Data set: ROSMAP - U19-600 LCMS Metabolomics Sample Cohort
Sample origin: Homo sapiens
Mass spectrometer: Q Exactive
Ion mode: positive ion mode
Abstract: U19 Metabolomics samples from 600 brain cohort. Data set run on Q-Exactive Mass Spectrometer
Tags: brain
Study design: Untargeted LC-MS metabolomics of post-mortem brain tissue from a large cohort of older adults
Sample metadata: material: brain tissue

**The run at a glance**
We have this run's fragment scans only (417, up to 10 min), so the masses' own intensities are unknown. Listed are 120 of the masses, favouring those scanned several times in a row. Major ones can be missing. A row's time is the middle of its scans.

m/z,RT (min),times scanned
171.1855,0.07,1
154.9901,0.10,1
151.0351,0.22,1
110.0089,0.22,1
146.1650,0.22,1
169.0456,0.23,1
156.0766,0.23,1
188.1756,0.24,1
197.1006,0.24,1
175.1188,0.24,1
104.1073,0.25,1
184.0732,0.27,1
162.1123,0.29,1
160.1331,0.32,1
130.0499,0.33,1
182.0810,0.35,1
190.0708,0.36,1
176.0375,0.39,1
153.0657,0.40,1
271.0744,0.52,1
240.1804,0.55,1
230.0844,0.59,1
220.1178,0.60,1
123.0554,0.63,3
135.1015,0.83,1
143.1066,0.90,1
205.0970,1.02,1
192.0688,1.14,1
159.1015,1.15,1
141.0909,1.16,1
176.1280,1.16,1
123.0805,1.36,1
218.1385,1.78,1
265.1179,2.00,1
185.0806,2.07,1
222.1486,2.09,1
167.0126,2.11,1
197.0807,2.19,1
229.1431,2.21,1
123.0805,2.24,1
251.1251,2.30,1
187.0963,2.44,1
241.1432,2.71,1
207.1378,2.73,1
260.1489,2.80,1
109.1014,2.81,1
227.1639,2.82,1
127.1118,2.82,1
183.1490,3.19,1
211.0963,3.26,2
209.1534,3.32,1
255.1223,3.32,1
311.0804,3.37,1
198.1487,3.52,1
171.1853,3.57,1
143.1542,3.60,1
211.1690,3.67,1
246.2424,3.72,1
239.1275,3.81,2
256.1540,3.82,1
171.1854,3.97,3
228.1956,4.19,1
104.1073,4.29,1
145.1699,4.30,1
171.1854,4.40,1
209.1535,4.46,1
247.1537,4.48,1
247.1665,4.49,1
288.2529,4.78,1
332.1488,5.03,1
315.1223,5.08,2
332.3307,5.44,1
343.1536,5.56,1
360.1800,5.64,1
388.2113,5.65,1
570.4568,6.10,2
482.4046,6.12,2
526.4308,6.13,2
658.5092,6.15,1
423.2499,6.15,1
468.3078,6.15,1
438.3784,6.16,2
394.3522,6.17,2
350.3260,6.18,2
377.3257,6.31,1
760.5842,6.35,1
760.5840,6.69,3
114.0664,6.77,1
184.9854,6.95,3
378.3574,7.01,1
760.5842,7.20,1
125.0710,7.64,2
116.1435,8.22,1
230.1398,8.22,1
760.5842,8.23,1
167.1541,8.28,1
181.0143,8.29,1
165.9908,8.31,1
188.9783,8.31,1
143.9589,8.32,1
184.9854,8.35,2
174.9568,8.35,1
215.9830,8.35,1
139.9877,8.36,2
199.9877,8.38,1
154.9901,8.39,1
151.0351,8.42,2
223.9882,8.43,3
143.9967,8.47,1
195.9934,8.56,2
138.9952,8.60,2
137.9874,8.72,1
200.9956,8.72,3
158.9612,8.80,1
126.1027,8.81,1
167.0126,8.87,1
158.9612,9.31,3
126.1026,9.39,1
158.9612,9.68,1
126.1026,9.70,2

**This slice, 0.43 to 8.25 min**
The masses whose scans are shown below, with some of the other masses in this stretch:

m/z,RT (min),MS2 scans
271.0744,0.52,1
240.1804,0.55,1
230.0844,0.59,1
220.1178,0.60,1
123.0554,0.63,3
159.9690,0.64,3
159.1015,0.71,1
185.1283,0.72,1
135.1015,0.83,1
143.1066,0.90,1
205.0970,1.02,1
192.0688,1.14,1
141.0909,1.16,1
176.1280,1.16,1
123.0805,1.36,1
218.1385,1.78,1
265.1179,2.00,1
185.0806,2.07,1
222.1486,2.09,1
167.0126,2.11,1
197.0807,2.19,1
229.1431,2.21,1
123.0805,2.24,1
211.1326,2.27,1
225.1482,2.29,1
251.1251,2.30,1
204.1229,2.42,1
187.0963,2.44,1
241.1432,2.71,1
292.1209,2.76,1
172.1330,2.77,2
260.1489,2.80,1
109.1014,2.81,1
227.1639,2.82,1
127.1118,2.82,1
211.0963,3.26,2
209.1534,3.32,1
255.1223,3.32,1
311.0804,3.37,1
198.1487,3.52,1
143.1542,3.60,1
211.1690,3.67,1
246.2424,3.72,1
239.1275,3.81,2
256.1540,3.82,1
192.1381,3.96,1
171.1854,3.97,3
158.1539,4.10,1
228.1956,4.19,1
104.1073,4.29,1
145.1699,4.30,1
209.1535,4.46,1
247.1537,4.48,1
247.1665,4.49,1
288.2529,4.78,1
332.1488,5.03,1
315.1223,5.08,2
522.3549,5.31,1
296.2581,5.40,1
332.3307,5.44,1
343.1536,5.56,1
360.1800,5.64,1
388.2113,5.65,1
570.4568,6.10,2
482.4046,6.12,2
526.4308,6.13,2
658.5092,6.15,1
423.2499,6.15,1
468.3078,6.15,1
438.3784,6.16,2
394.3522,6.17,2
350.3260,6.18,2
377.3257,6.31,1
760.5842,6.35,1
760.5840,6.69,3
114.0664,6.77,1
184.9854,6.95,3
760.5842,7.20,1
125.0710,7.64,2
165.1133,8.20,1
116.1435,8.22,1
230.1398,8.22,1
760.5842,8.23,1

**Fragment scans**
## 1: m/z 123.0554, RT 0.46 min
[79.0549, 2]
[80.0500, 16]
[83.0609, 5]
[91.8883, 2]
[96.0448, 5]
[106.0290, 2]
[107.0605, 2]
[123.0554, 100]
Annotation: [M+H]+ of C6H6N2O, probably Nicotinamide, NC(=O)c1cccnc1. Confidence 0.82. Likely class: Pyridines and derivatives.
Peak assignments: 123.0554 C6H7N2O+ (precursor); 106.0290 C6H4NO+ (loss of NH3); 96.0448 C5H6NO+ (loss of HCN); 80.0500 C5H6N+ (loss of HNCO)
Chance of each structure for C6H6N2O [M+H]+: Nicotinamide, NC(=O)c1cccnc1, p=82%; other, p=18%

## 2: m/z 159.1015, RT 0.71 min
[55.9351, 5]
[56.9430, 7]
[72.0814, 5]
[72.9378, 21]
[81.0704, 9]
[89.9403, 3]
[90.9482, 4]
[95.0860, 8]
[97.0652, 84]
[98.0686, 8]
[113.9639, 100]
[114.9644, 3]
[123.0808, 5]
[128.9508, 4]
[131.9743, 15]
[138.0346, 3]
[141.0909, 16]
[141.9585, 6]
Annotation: Likely formula C8H14O3 ([M+H]+, ion C8H15O3+). Much of the strong signal is not assigned to this ion.

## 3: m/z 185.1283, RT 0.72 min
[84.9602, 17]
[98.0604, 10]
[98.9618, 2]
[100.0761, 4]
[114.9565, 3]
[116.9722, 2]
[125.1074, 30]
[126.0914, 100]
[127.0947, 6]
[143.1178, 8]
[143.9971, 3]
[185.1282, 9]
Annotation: Likely formula C9H16N2O2 ([M+H]+, ion C9H17N2O2+). Confidence 0.87.
Peak assignments: 185.1282 C9H17N2O2+ (precursor); 143.1178 C7H15N2O+ (loss of C2H2O); 126.0914 C7H12NO+ (loss of C2H5NO); 125.1074 C7H13N2+ (loss of C2H4O2); 100.0761 C5H10NO+ (loss of C4H7NO); 98.0604 C5H8NO+ (loss of C4H9NO)
Chance of each structure for C9H16N2O2 [M+H]+: N-[3-(2-oxopyrrolidin-1-yl)propyl]acetamide, CC(=O)NCCCN1CCCC1=O, p=51%; other, p=49%

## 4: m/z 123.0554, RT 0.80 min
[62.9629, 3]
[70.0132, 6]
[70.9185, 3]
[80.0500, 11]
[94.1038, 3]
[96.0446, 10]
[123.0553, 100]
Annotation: Tentatively Nicotinamide, NC(=O)c1cccnc1 (C6H6N2O, [M+H]+). Confidence 0.55.
Peak assignments: 123.0553 C6H7N2O+ (precursor); 96.0446 C5H6NO+ (loss of HCN); 80.0500 C5H6N+ (loss of HNCO)
Chance of each structure for C6H6N2O [M+H]+: Nicotinamide, NC(=O)c1cccnc1, p=55%; Isonicotinamide, NC(=O)c1ccncc1, p=34%; other, p=11%

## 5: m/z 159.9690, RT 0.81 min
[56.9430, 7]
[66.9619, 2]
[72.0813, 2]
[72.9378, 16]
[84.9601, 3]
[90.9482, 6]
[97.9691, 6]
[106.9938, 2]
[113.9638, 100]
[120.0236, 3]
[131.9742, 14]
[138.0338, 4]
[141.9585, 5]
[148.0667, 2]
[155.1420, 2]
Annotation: Likely inorganic or metal-containing ion. Confidence 0.80.

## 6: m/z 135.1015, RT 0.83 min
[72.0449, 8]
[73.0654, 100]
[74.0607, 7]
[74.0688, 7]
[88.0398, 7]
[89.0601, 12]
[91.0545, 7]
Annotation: [M+H]+ of C6H14O3, probably 2-(2-Ethoxyethoxy)ethanol, CCOCCOCCO. Confidence 0.79. Likely class: Organooxygen compounds.
Peak assignments: 89.0601 C4H9O2+ (loss of C2H6O); 73.0654 C4H9O+ (*CCOCC)
Chance of each structure for C6H14O3 [M+H]+: 2-(2-Ethoxyethoxy)ethanol, CCOCCOCCO, p=79%; other, p=21%

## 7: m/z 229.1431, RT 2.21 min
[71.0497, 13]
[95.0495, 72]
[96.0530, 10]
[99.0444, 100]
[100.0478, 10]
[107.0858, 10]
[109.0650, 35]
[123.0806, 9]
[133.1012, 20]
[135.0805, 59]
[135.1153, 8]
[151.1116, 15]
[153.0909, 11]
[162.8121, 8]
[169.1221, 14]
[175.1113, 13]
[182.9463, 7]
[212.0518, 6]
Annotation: Likely formula C12H20O4 ([M+H]+, ion C12H21O4+). Confidence 0.92.
Peak assignments: 175.1113 C12H15O+ (loss of 3 H2O); 169.1221 C10H17O2+ (loss of C2H4O2); 153.0909 C9H13O2+ (loss of C3H8O2); 151.1116 C10H15O+ (loss of C2H6O3); 135.0805 C9H11O+; 133.1012 C10H13+; 123.0806 C8H11O+ (loss of C4H10O3); 109.0650 C7H9O+ (loss of C5H12O3); 107.0858 C8H11+ (loss of C4H10O4); 99.0444 C5H7O2+ (loss of C7H14O2); 95.0495 C6H7O+ (loss of C6H14O3); 71.0497 C4H7O+ (loss of C8H14O3)

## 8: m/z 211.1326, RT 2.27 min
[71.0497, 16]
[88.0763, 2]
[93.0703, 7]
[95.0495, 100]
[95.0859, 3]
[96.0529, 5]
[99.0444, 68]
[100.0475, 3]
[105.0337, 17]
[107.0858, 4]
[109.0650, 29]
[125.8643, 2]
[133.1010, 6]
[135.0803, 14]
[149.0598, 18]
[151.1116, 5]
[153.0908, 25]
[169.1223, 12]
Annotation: Composition C12H19O3+; not identified further. Confidence 1.00.
Peak assignments: 169.1223 C10H17O2+ (loss of C2H2O); 153.0908 C9H13O2+ (loss of C3H6O); 151.1116 C10H15O+ (loss of C2H4O2); 149.0598 C9H9O2+; 135.0803 C9H11O+ (loss of C3H8O2); 133.1010 C10H13+ (loss of C2H6O3); 109.0650 C7H9O+ (loss of C5H10O2); 107.0858 C8H11+ (loss of C4H8O3); 105.0337 C7H5O+; 99.0444 C5H7O2+ (loss of C7H12O); 95.0495 C6H7O+ (loss of C6H12O2); 93.0703 C7H9+ (loss of C5H10O3); 71.0497 C4H7O+ (loss of C8H12O2)

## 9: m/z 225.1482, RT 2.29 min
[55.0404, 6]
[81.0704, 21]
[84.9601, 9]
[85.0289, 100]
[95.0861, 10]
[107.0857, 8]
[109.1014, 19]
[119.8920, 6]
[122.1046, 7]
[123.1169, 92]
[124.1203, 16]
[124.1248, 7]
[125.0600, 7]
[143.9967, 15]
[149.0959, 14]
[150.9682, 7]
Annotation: Likely formula C13H20O3 ([M+H]+, ion C13H21O3+). Confidence 0.95.
Peak assignments: 149.0959 C10H13O+ (loss of C3H8O2); 125.0600 C7H9O2+ (loss of C6H12O); 123.1169 C9H15+ (loss of C4H6O3); 109.1014 C8H13+ (loss of C5H8O3); 107.0857 C8H11+ (loss of C5H10O3); 95.0861 C7H11+ (loss of C6H10O3); 85.0289 C4H5O2+ (loss of C9H16O); 81.0704 C6H9+ (loss of C7H12O3)

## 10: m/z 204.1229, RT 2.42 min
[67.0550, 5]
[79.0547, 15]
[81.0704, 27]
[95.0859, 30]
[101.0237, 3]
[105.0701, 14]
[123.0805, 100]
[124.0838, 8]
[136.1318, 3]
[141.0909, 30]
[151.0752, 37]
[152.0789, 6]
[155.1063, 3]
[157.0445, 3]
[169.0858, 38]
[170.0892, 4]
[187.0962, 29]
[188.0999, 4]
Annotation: Composition C9H18NO4+; not identified further. Confidence 1.00.
Peak assignments: 187.0962 C9H15O4+ (loss of NH3); 169.0858 C9H13O3+ (loss of H2O + NH3); 151.0752 C9H11O2+ (loss of 2 H2O + NH3); 141.0909 C8H13O2+ (loss of CH5NO2); 123.0805 C8H11O+; 105.0701 C8H9+; 95.0859 C7H11+ (loss of C2H7NO4); 81.0704 C6H9+ (loss of C3H9NO4); 79.0547 C6H7+; 67.0550 C5H7+ (loss of C4H11NO4)

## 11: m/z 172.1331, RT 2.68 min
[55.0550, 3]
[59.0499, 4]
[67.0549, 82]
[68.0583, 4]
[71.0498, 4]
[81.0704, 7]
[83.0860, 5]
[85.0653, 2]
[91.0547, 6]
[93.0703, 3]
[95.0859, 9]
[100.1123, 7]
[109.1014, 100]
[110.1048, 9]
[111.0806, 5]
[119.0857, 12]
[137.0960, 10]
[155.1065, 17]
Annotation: Composition C9H18NO2+; not identified further. Confidence 1.00.
Peak assignments: 155.1065 C9H15O2+ (loss of NH3); 137.0960 C9H13O+ (loss of H2O + NH3); 119.0857 C9H11+ (loss of 2 H2O + NH3); 111.0806 C7H11O+ (loss of C2H7NO); 109.1014 C8H13+ (loss of CH5NO2); 95.0859 C7H11+ (loss of C2H7NO2); 91.0547 C7H7+; 83.0860 C6H11+ (loss of C3H7NO2); 81.0704 C6H9+ (loss of C3H9NO2); 67.0549 C5H7+ (loss of C4H11NO2)

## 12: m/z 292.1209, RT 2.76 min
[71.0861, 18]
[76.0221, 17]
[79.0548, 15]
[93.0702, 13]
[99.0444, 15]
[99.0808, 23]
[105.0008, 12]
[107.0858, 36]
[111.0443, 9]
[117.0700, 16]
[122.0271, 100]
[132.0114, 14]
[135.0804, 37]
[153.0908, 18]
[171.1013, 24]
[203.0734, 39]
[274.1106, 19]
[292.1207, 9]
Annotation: Likely formula C12H21NO5S ([M+H]+, ion C12H22NO5S+). Confidence 0.99. Likely class: Carboxylic acids and derivatives.
Peak assignments: 292.1207 C12H22NO5S+ (precursor); 274.1106 C12H20NO4S+ (loss of H2O); 203.0734 C9H15O3S+ (loss of C3H7NO2); 171.1013 C9H15O3+ (loss of C3H7NO2S); 153.0908 C9H13O2+ (loss of C3H9NO3S); 135.0804 C9H11O+; 132.0114 C4H6NO2S+ (loss of C8H16O3); 122.0271 C3H8NO2S+ (loss of C9H14O3); 117.0700 C9H9+; 111.0443 C6H7O2+ (loss of C6H15NO3S); 107.0858 C8H11+ (loss of C4H11NO5S); 105.0008 C3H5O2S+ (loss of C9H17NO3); 99.0808 C6H11O+ (loss of C6H11NO4S); 99.0444 C5H7O2+ (loss of C7H15NO3S); 93.0702 C7H9+ (loss of C5H13NO5S); 79.0548 C6H7+; 76.0221 C2H6NS+; 71.0861 C5H11+

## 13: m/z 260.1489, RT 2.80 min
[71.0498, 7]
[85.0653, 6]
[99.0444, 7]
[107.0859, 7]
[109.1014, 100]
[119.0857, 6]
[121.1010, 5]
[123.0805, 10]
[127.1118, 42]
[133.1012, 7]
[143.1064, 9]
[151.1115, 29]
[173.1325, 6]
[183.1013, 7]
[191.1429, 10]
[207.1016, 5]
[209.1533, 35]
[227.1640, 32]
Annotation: Likely formula C12H18O5 ([M+NH4]+, ion C12H22NO5+). Confidence 0.94.
Peak assignments: 207.1016 C12H15O3+ (loss of 2 H2O + NH3); 183.1013 C10H15O3+ (loss of C2H7NO2); 151.1115 C10H15O+ (loss of C2H7NO4); 143.1064 C8H15O2+ (loss of C4H7NO3); 133.1012 C10H13+; 127.1118 C8H15O+ (loss of C4H7NO4); 123.0805 C8H11O+ (loss of C4H11NO4); 121.1010 C9H13+ (loss of C3H9NO5); 119.0857 C9H11+; 109.1014 C8H13+ (loss of C4H9NO5); 107.0859 C8H11+ (loss of C4H11NO5); 99.0444 C5H7O2+ (loss of C7H15NO3); 85.0653 C5H9O+ (loss of C7H13NO4); 71.0498 C4H7O+ (loss of C8H15NO4)

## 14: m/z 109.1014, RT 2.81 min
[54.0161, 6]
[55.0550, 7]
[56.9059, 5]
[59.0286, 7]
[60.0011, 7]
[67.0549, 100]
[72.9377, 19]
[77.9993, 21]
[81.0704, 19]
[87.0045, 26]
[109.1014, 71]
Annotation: Composition C8H13+; not identified further. Possibly formed in the source. Confidence 0.96.
Peak assignments: 109.1014 C8H13+ (precursor); 81.0704 C6H9+ (loss of C2H4); 67.0549 C5H7+ (loss of C3H6); 55.0550 C4H7+ (loss of C4H6)

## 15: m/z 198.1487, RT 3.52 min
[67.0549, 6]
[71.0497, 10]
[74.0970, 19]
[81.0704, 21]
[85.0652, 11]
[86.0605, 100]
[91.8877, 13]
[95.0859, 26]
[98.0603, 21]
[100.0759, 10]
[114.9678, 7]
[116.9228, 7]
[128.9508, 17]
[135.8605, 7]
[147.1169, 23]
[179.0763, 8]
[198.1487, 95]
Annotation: Composition C11H20NO2+; not identified further. Confidence 0.95.
Peak assignments: 198.1487 C11H20NO2+ (precursor); 100.0759 C5H10NO+ (loss of C6H10O); 98.0603 C5H8NO+ (loss of C6H12O); 95.0859 C7H11+ (loss of C4H9NO2); 86.0605 C4H8NO+ (loss of C7H12O); 85.0652 C5H9O+ (loss of C6H11NO); 81.0704 C6H9+ (loss of C5H11NO2); 74.0970 C4H12N+ (loss of C7H8O2); 71.0497 C4H7O+ (loss of C7H13NO); 67.0549 C5H7+ (loss of C6H13NO2)
Chance of each structure for C11H19NO2 [M+H]+: N-(2-methylprop-2-enoyl)heptanamide, C=C(C)C(=O)NC(=O)CCCCCC, p=11%; 2-methyl-N-(6-oxoheptyl)prop-2-enamide, C=C(C)C(=O)NCCCCCC(C)=O, p=6%; other, p=83%

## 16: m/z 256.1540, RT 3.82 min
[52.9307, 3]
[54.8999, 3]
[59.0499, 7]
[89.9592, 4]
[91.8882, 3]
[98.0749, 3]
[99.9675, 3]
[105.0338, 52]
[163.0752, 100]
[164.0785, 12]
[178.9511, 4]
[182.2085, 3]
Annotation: Likely formula C13H18O4 ([M+NH4]+, ion C13H22NO4+). Confidence 0.96. Likely class: Benzene and substituted derivatives.
Peak assignments: 163.0752 C10H11O2+; 105.0338 C7H5O+; 59.0499 C3H7O+ (loss of C10H15NO3)
Chance of each structure for C13H18O4 [M+NH4]+: 1-(2-hydroxypropoxy)propan-2-yl benzoate, CC(O)COCC(C)OC(=O)c1ccccc1, p=13%; 1-(1-hydroxypropan-2-yloxy)propan-2-yl benzoate, CC(CO)OCC(C)OC(=O)c1ccccc1, p=10%; 2-(2-hydroxypropoxy)propyl benzoate, CC(O)COC(C)COC(=O)c1ccccc1, p=4%; 2-(1-hydroxypropan-2-yloxy)propyl benzoate, CC(CO)OC(C)COC(=O)c1ccccc1, p=3%; other, p=70%

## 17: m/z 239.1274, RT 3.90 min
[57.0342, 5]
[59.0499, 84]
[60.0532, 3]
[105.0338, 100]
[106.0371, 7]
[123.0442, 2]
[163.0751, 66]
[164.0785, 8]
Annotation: Appears at about the same time as scan 16, and the two masses fit one molecule, C13H18O4, as [M+NH4]+ there and [M+H]+ here. That would make the ion C13H19O4+.
Peak assignments: 163.0751 C10H11O2+ (loss of C3H8O2); 105.0338 C7H5O+ (loss of C6H14O3); 59.0499 C3H7O+ (loss of C10H12O3); 57.0342 C3H5O+ (loss of C10H14O3)
Chance of each structure for C13H18O4 [M+H]+: 1-(1-hydroxypropan-2-yloxy)propan-2-yl benzoate, CC(CO)OCC(C)OC(=O)c1ccccc1, p=5%; 3-(3-hydroxypropoxy)propyl benzoate, O=C(OCCCOCCCO)c1ccccc1, p=4%; 1-(2-hydroxypropoxy)propan-2-yl benzoate, CC(O)COCC(C)OC(=O)c1ccccc1, p=3%; other, p=88%

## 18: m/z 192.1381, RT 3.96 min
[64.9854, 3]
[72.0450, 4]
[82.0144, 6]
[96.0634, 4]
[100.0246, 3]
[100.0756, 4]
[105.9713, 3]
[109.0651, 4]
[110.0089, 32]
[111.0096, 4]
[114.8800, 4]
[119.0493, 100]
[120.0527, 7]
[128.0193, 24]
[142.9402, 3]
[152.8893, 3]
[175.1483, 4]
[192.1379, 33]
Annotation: Composition C12H18NO+; not identified further. Confidence 1.00. Likely class: Benzene and substituted derivatives.
Peak assignments: 192.1379 C12H18NO+ (precursor); 119.0493 C8H7O+ (loss of C4H11N)

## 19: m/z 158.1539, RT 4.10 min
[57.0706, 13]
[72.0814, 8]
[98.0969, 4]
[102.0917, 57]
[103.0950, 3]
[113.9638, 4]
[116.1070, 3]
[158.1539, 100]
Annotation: Likely formula C9H19NO ([M+H]+, ion C9H20NO+). Confidence 0.96.
Peak assignments: 158.1539 C9H20NO+ (precursor); 116.1070 C6H14NO+ (loss of C3H6); 102.0917 C5H12NO+ (loss of C4H8); 98.0969 C6H12N+ (loss of C3H8O); 72.0814 C4H10N+ (loss of C5H10O); 57.0706 C4H9+ (loss of C5H11NO)

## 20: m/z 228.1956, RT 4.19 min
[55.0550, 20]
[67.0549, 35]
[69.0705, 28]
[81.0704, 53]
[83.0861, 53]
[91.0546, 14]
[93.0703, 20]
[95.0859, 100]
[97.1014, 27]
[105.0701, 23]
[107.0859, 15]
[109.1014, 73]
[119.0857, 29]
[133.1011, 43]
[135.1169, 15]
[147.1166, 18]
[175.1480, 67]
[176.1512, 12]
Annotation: Composition C13H26NO2+; not identified further. Confidence 1.00. Likely class: Fatty Acyls.
Peak assignments: 175.1480 C13H19+ (loss of 2 H2O + NH3); 147.1166 C11H15+; 135.1169 C10H15+; 133.1011 C10H13+; 119.0857 C9H11+; 109.1014 C8H13+ (loss of C5H13NO2); 107.0859 C8H11+; 105.0701 C8H9+; 97.1014 C7H13+ (loss of C6H13NO2); 95.0859 C7H11+ (loss of C6H15NO2); 93.0703 C7H9+; 91.0546 C7H7+; 83.0861 C6H11+ (loss of C7H15NO2); 81.0704 C6H9+ (loss of C7H17NO2); 69.0705 C5H9+ (loss of C8H17NO2); 67.0549 C5H7+ (loss of C8H19NO2); 55.0550 C4H7+ (loss of C9H19NO2)

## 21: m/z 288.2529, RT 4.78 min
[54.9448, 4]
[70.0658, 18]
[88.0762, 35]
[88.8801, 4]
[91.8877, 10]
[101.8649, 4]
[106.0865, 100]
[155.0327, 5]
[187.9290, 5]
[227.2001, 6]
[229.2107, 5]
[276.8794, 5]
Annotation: [M+H]+ of C16H33NO3: Lauryl diethanolamide, CCCCCCCCCCCC(=O)N(CCO)CCO, or an isomer much like it. Confidence 0.96. Likely class: Fatty Acyls.
Peak assignments: 227.2001 C14H27O2+ (loss of C2H7NO); 106.0865 C4H12NO2+ (loss of C12H22O); 88.0762 C4H10NO+; 70.0658 C4H8N+
Chance of each structure for C16H33NO3 [M+H]+: Lauryl diethanolamide, CCCCCCCCCCCC(=O)N(CCO)CCO, p=15%; other, p=85%

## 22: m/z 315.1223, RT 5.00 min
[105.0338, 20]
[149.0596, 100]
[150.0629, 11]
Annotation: [M+H]+ of C18H18O5, probably Diethylene glycol dibenzoate, O=C(OCCOCCOC(=O)c1ccccc1)c1ccccc1. Confidence 0.84.
Peak assignments: 149.0596 C9H9O2+ (*CCOC(=O)c1ccccc1); 105.0338 C7H5O+ benzoyl
Chance of each structure for C18H18O5 [M+H]+: Diethylene glycol dibenzoate, O=C(OCCOCCOC(=O)c1ccccc1)c1ccccc1, p=84%; other, p=16%

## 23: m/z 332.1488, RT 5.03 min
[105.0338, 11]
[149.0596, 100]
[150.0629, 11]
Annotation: Appears at about the same time as scan 22, and the two masses fit one molecule, C18H18O5, as [M+H]+ there and [M+NH4]+ here. Best structure, with high confidence: Diethylene glycol dibenzoate, O=C(OCCOCCOC(=O)c1ccccc1)c1ccccc1 (C18H18O5, [M+NH4]+). Confidence 0.97. Likely class: Benzene and substituted derivatives.
Peak assignments: 149.0596 C9H9O2+ (*CCOC(=O)c1ccccc1); 105.0338 C7H5O+ benzoyl
Chance of each structure for C18H18O5 [M+NH4]+: Diethylene glycol dibenzoate, O=C(OCCOCCOC(=O)c1ccccc1)c1ccccc1, p=97%; other, p=3%

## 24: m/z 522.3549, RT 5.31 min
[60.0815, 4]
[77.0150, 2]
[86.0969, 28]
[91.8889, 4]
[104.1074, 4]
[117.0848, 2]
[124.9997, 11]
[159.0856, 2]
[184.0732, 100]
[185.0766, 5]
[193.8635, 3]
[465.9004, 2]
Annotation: LPC 18:1, C26H52NO7P, [M+H]+; lysophosphatidylcholine by its class-specific fragments.
Peak assignments: 184.0732 C5H15NO4P+; 124.9997 C2H6O4P+; 86.0969 C5H12N+; 60.0815 C3H10N+

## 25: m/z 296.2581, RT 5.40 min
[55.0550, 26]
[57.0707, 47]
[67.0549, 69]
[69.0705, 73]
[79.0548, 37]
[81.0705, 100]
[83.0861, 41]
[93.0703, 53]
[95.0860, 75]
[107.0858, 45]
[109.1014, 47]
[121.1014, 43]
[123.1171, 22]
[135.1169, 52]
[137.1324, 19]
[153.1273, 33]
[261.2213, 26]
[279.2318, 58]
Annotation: Composition C18H34NO2+; not identified further. Confidence 1.00.
Peak assignments: 279.2318 C18H31O2+ (loss of NH3); 261.2213 C18H29O+ (loss of H2O + NH3); 153.1273 C10H17O+ (loss of C8H17NO); 137.1324 C10H17+ (loss of C8H17NO2); 135.1169 C10H15+ (loss of C8H19NO2); 123.1171 C9H15+ (loss of C9H19NO2); 121.1014 C9H13+ (loss of C9H21NO2); 109.1014 C8H13+ (loss of C10H21NO2); 107.0858 C8H11+ (loss of C10H23NO2); 95.0860 C7H11+; 93.0703 C7H9+; 83.0861 C6H11+; 81.0705 C6H9+; 79.0548 C6H7+; 69.0705 C5H9+; 67.0549 C5H7+; 57.0707 C4H9+; 55.0550 C4H7+

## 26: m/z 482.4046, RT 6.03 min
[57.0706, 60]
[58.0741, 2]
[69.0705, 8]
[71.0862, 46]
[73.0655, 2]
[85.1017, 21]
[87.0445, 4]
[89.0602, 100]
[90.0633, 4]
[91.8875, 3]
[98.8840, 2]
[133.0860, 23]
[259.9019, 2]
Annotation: Likely formula C25H52O7 ([M+NH4]+, ion C25H56NO7+). Confidence 0.96. Likely class: Organooxygen compounds.
Peak assignments: 87.0445 C4H7O2+; 85.1017 C6H13+; 71.0862 C5H11+; 69.0705 C5H9+; 57.0706 C4H9+

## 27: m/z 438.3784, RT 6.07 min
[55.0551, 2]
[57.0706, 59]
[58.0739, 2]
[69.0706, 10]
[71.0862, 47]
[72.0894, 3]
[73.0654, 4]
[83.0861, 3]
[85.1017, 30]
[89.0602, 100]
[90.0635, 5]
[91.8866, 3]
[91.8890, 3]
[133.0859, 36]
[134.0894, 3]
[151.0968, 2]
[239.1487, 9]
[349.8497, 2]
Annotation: Likely formula C23H48O6 ([M+NH4]+, ion C23H52NO6+). Confidence 0.94. Likely class: Organooxygen compounds.
Peak assignments: 239.1487 C10H23O6+ (loss of C13H29N); 85.1017 C6H13+; 71.0862 C5H11+; 69.0706 C5H9+; 57.0706 C4H9+
Chance of each structure for C23H48O6 [M+NH4]+: 2-[2-[2-[2-(2-tridecoxyethoxy)ethoxy]ethoxy]ethoxy]ethanol, CCCCCCCCCCCCCOCCOCCOCCOCCOCCO, p=28%; other, p=72%

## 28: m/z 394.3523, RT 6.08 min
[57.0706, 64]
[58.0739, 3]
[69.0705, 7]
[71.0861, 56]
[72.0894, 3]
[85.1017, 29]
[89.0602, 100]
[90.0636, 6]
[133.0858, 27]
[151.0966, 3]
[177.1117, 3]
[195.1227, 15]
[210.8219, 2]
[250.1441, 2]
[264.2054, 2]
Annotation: Likely formula C21H44O5 ([M+NH4]+, ion C21H48NO5+). Confidence 0.97. Likely class: Organooxygen compounds.
Peak assignments: 195.1227 C8H19O5+ (loss of C13H29N); 85.1017 C6H13+; 71.0861 C5H11+; 69.0705 C5H9+; 57.0706 C4H9+

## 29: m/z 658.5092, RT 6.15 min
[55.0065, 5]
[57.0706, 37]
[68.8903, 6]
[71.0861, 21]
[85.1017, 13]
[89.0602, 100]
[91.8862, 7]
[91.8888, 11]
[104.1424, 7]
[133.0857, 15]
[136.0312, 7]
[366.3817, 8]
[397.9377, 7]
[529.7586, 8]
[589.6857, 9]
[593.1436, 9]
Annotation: Likely formula C33H68O11 ([M+NH4]+, ion C33H72NO11+). Confidence 0.95. Likely class: Organooxygen compounds.
Peak assignments: 133.0857 C6H13O3+; 89.0602 C4H9O2+; 85.1017 C6H13+; 71.0861 C5H11+; 57.0706 C4H9+
Chance of each structure for C33H68O11 [M+NH4]+: C13-Alcohol-10-ethoxylate, CCCCCCCCCCCCCOCCOCCOCCOCCOCCOCCOCCOCCOCCOCCO, p=52%; CC(C)CCCCCCCCCCOCCOCCOCCOCCOCCOCCOCCOCCOCCOCCO, p=5%; other, p=43%

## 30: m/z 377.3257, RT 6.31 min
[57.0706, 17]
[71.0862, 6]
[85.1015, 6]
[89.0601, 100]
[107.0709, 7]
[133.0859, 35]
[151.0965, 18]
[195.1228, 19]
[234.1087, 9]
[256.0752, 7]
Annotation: Likely formula C21H44O5 ([M+H]+, ion C21H45O5+). Confidence 0.95. Likely class: Organooxygen compounds.
Peak assignments: 195.1228 C8H19O5+ (loss of C13H26); 151.0965 C6H15O4+; 107.0709 C4H11O3+; 85.1015 C6H13+; 71.0862 C5H11+; 57.0706 C4H9+
Chance of each structure for C21H44O5 [M+H]+: 2-[2-[2-(2-tridecoxyethoxy)ethoxy]ethoxy]ethanol, CCCCCCCCCCCCCOCCOCCOCCOCCO, p=46%; 2-[2-[2-[2-(11-methyldodecoxy)ethoxy]ethoxy]ethoxy]ethanol, CC(C)CCCCCCCCCCOCCOCCOCCOCCO, p=3%; other, p=51%

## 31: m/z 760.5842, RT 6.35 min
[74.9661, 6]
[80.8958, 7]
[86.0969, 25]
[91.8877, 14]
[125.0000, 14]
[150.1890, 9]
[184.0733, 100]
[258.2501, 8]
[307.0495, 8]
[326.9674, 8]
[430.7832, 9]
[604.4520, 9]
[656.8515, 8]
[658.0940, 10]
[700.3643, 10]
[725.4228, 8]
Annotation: phosphatidylcholine; PC 34:1; C42H82NO8P; [M+H]+.
Peak assignments: 184.0733 C5H15NO4P+; 125.0000 C2H6O4P+; 86.0969 C5H12N+

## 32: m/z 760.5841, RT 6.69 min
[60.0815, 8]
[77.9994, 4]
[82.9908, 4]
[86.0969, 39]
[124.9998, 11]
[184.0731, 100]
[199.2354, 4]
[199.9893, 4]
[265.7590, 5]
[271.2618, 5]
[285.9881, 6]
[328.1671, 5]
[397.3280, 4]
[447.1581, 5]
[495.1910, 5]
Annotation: [M+H]+ of PC 34:1, C42H82NO8P (rule-based lipid annotation).
Peak assignments: 328.1671 C16H27NO4P+; 184.0731 C5H15NO4P+; 124.9998 C2H6O4P+; 86.0969 C5H12N+; 60.0815 C3H10N+

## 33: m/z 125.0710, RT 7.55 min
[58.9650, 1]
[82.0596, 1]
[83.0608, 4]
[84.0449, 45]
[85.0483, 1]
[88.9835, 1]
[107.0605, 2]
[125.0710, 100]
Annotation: Composition C6H9N2O+; not identified further. Confidence 1.00.
Peak assignments: 125.0710 C6H9N2O+ (precursor); 84.0449 C4H6NO+ (loss of C2H3N); 83.0608 C4H7N2+ (loss of C2H2O)

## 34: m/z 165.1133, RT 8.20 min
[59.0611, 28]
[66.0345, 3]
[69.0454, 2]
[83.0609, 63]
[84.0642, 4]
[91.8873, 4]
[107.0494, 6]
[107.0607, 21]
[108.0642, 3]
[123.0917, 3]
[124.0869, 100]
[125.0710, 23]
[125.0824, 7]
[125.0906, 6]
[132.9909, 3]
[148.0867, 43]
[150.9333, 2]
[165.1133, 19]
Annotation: Composition C8H13N4+; not identified further. Confidence 1.00.
Peak assignments: 165.1133 C8H13N4+ (precursor); 148.0867 C8H10N3+ (loss of NH3); 125.0824 C5H9N4+ (loss of C3H4); 124.0869 C6H10N3+ (loss of C2H3N); 107.0607 C6H7N2+ (loss of C2H6N2); 83.0609 C4H7N2+ (loss of C4H6N2); 59.0611 C2H7N2+ (loss of C6H6N2)

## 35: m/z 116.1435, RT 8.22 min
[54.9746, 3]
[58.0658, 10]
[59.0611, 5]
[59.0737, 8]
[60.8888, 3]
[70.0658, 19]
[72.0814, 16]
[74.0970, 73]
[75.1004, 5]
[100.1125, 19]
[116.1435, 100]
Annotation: Composition C7H18N+; not identified further. Confidence 0.98. Likely class: Organonitrogen compounds.
Peak assignments: 116.1435 C7H18N+ (precursor); 100.1125 C6H14N+ (loss of CH4); 74.0970 C4H12N+ (loss of C3H6); 72.0814 C4H10N+ (loss of C3H8); 58.0658 C3H8N+ (loss of C4H10)
Chance of each structure for C7H17N [M+H]+: Tuaminoheptane, CCCCCC(C)N, p=6%; CCCN(CC)CC, p=4%; other, p=90%

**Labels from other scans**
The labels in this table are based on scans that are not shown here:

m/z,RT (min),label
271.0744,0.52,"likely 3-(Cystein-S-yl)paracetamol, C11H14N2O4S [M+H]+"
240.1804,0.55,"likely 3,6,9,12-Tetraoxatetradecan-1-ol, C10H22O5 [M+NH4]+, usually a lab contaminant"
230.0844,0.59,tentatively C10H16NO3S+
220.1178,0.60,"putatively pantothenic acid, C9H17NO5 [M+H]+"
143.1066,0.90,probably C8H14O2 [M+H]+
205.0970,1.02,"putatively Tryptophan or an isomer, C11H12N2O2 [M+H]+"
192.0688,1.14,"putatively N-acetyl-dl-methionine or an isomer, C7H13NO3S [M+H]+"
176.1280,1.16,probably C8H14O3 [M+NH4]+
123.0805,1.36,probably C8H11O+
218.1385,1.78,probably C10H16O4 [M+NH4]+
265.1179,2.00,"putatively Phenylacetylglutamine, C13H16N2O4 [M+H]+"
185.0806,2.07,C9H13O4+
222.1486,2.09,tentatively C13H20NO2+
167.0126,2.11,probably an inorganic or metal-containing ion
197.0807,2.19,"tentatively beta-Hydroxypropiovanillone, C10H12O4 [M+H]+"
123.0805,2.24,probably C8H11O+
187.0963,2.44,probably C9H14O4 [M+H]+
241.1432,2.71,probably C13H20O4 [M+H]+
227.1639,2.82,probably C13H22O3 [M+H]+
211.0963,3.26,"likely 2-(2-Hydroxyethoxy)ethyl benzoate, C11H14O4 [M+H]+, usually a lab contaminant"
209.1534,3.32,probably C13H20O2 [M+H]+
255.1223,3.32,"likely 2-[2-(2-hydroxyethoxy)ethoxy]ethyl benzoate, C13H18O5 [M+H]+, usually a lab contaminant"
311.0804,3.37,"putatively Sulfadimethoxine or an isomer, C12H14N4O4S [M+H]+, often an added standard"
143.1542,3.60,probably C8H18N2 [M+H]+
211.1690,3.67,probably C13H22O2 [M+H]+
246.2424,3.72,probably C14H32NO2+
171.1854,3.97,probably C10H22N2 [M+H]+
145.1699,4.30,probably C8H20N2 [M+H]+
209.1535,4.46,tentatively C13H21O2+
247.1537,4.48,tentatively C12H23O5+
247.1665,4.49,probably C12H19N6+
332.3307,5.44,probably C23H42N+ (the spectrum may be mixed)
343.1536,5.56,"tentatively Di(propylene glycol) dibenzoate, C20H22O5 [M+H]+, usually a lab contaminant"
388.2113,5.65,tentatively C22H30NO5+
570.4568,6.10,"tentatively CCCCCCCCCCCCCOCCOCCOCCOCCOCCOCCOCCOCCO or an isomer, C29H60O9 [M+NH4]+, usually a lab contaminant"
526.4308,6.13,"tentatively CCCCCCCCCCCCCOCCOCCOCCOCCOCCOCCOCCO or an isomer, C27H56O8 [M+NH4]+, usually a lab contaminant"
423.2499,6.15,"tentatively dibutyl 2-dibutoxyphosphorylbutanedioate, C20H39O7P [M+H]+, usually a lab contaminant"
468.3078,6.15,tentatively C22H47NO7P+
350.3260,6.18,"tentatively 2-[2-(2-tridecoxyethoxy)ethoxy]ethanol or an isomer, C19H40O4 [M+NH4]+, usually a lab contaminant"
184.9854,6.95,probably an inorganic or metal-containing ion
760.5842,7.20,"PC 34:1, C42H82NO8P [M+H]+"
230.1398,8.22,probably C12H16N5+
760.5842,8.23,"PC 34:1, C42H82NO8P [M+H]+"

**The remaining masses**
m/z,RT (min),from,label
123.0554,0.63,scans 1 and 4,"likely Nicotinamide, C6H6N2O [M+H]+"
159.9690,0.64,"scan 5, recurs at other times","probably an inorganic or metal-containing ion (perhaps background, or a peak's tail)"
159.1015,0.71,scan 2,probably C8H14O3 [M+H]+ (the spectrum may be mixed)
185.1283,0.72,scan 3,probably C9H16N2O2 [M+H]+
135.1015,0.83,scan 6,"likely 2-(2-Ethoxyethoxy)ethanol, C6H14O3 [M+H]+, usually a lab contaminant"
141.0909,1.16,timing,probably [M+H-H2O]+ of the molecule that gives 176.1280 (C8H14O3)
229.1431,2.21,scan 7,probably C12H20O4 [M+H]+
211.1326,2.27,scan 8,C12H19O3+
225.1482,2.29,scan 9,probably C13H20O3 [M+H]+
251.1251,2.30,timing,probably [M+Na]+ of the molecule that gives 229.1431 (C12H20O4)
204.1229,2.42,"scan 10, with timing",probably [M+NH4]+ of the molecule that gives 187.0963 (C9H14O4)
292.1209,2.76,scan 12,probably C12H21NO5S [M+H]+
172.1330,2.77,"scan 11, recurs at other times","C9H18NO2+ (perhaps background, or a peak's tail)"
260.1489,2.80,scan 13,probably C12H18O5 [M+NH4]+
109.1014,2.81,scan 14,probably C8H13+
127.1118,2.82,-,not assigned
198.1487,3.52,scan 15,C11H20NO2+
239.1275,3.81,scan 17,probably C13H18O4 [M+H]+
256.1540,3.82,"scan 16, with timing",probably [M+NH4]+ of the molecule that gives 239.1275 (C13H18O4)
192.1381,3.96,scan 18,C12H18NO+
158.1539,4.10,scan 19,probably C9H19NO [M+H]+
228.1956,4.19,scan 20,C13H26NO2+
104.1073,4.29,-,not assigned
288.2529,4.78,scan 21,"Lauryl diethanolamide or an isomer, C16H33NO3 [M+H]+, usually a lab contaminant"
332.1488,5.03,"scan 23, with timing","probably [M+NH4]+ of the molecule that gives 315.1223 (likely Diethylene glycol dibenzoate), usually a lab contaminant"
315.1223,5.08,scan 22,"likely Diethylene glycol dibenzoate, C18H18O5 [M+H]+, usually a lab contaminant"
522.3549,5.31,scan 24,"LPC 18:1, C26H52NO7P [M+H]+"
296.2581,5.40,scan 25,C18H34NO2+
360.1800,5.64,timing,"probably [M+NH4]+ of the molecule that gives 343.1536 (tentatively Di(propylene glycol) dibenzoate), usually a lab contaminant"
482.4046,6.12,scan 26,"probably C25H52O7 [M+NH4]+, in a PEG-type series, so probably a contaminant"
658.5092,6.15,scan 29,probably C33H68O11 [M+NH4]+
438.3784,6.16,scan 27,"probably C23H48O6 [M+NH4]+, in a PEG-type series, so probably a contaminant"
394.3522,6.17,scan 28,"probably C21H44O5 [M+NH4]+, in a PEG-type series, so probably a contaminant"
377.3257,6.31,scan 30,probably C21H44O5 [M+H]+
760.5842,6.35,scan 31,"PC 34:1, C42H82NO8P [M+H]+"
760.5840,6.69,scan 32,"PC 34:1, C42H82NO8P [M+H]+"
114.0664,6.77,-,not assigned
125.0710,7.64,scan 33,C6H9N2O+
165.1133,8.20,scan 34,C8H13N4+
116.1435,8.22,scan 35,C7H18N+

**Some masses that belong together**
- At 1.16 min, 2 masses probably come from one molecule, C8H14O3: 176.1280 [M+NH4]+ and 141.0909 [M+H-H2O]+.
- At 2.21 min, 2 masses probably come from one molecule, C12H20O4: 229.1431 [M+H]+ and 251.1251 [M+Na]+.
- At 2.44 min, 2 masses probably come from one molecule, C9H14O4: 187.0963 [M+H]+ and 204.1229 [M+NH4]+.
- At 3.81 min, 2 masses probably come from one molecule, C13H18O4: 239.1275 [M+H]+ and 256.1540 [M+NH4]+.
- At 5.08 min, 2 masses probably come from one molecule, likely Diethylene glycol dibenzoate (C18H18O5), usually a lab contaminant: 315.1223 [M+H]+ and 332.1488 [M+NH4]+.
- At 5.56 min, 2 masses probably come from one molecule, tentatively Di(propylene glycol) dibenzoate (C20H22O5), usually a lab contaminant: 343.1536 [M+H]+ and 360.1800 [M+NH4]+.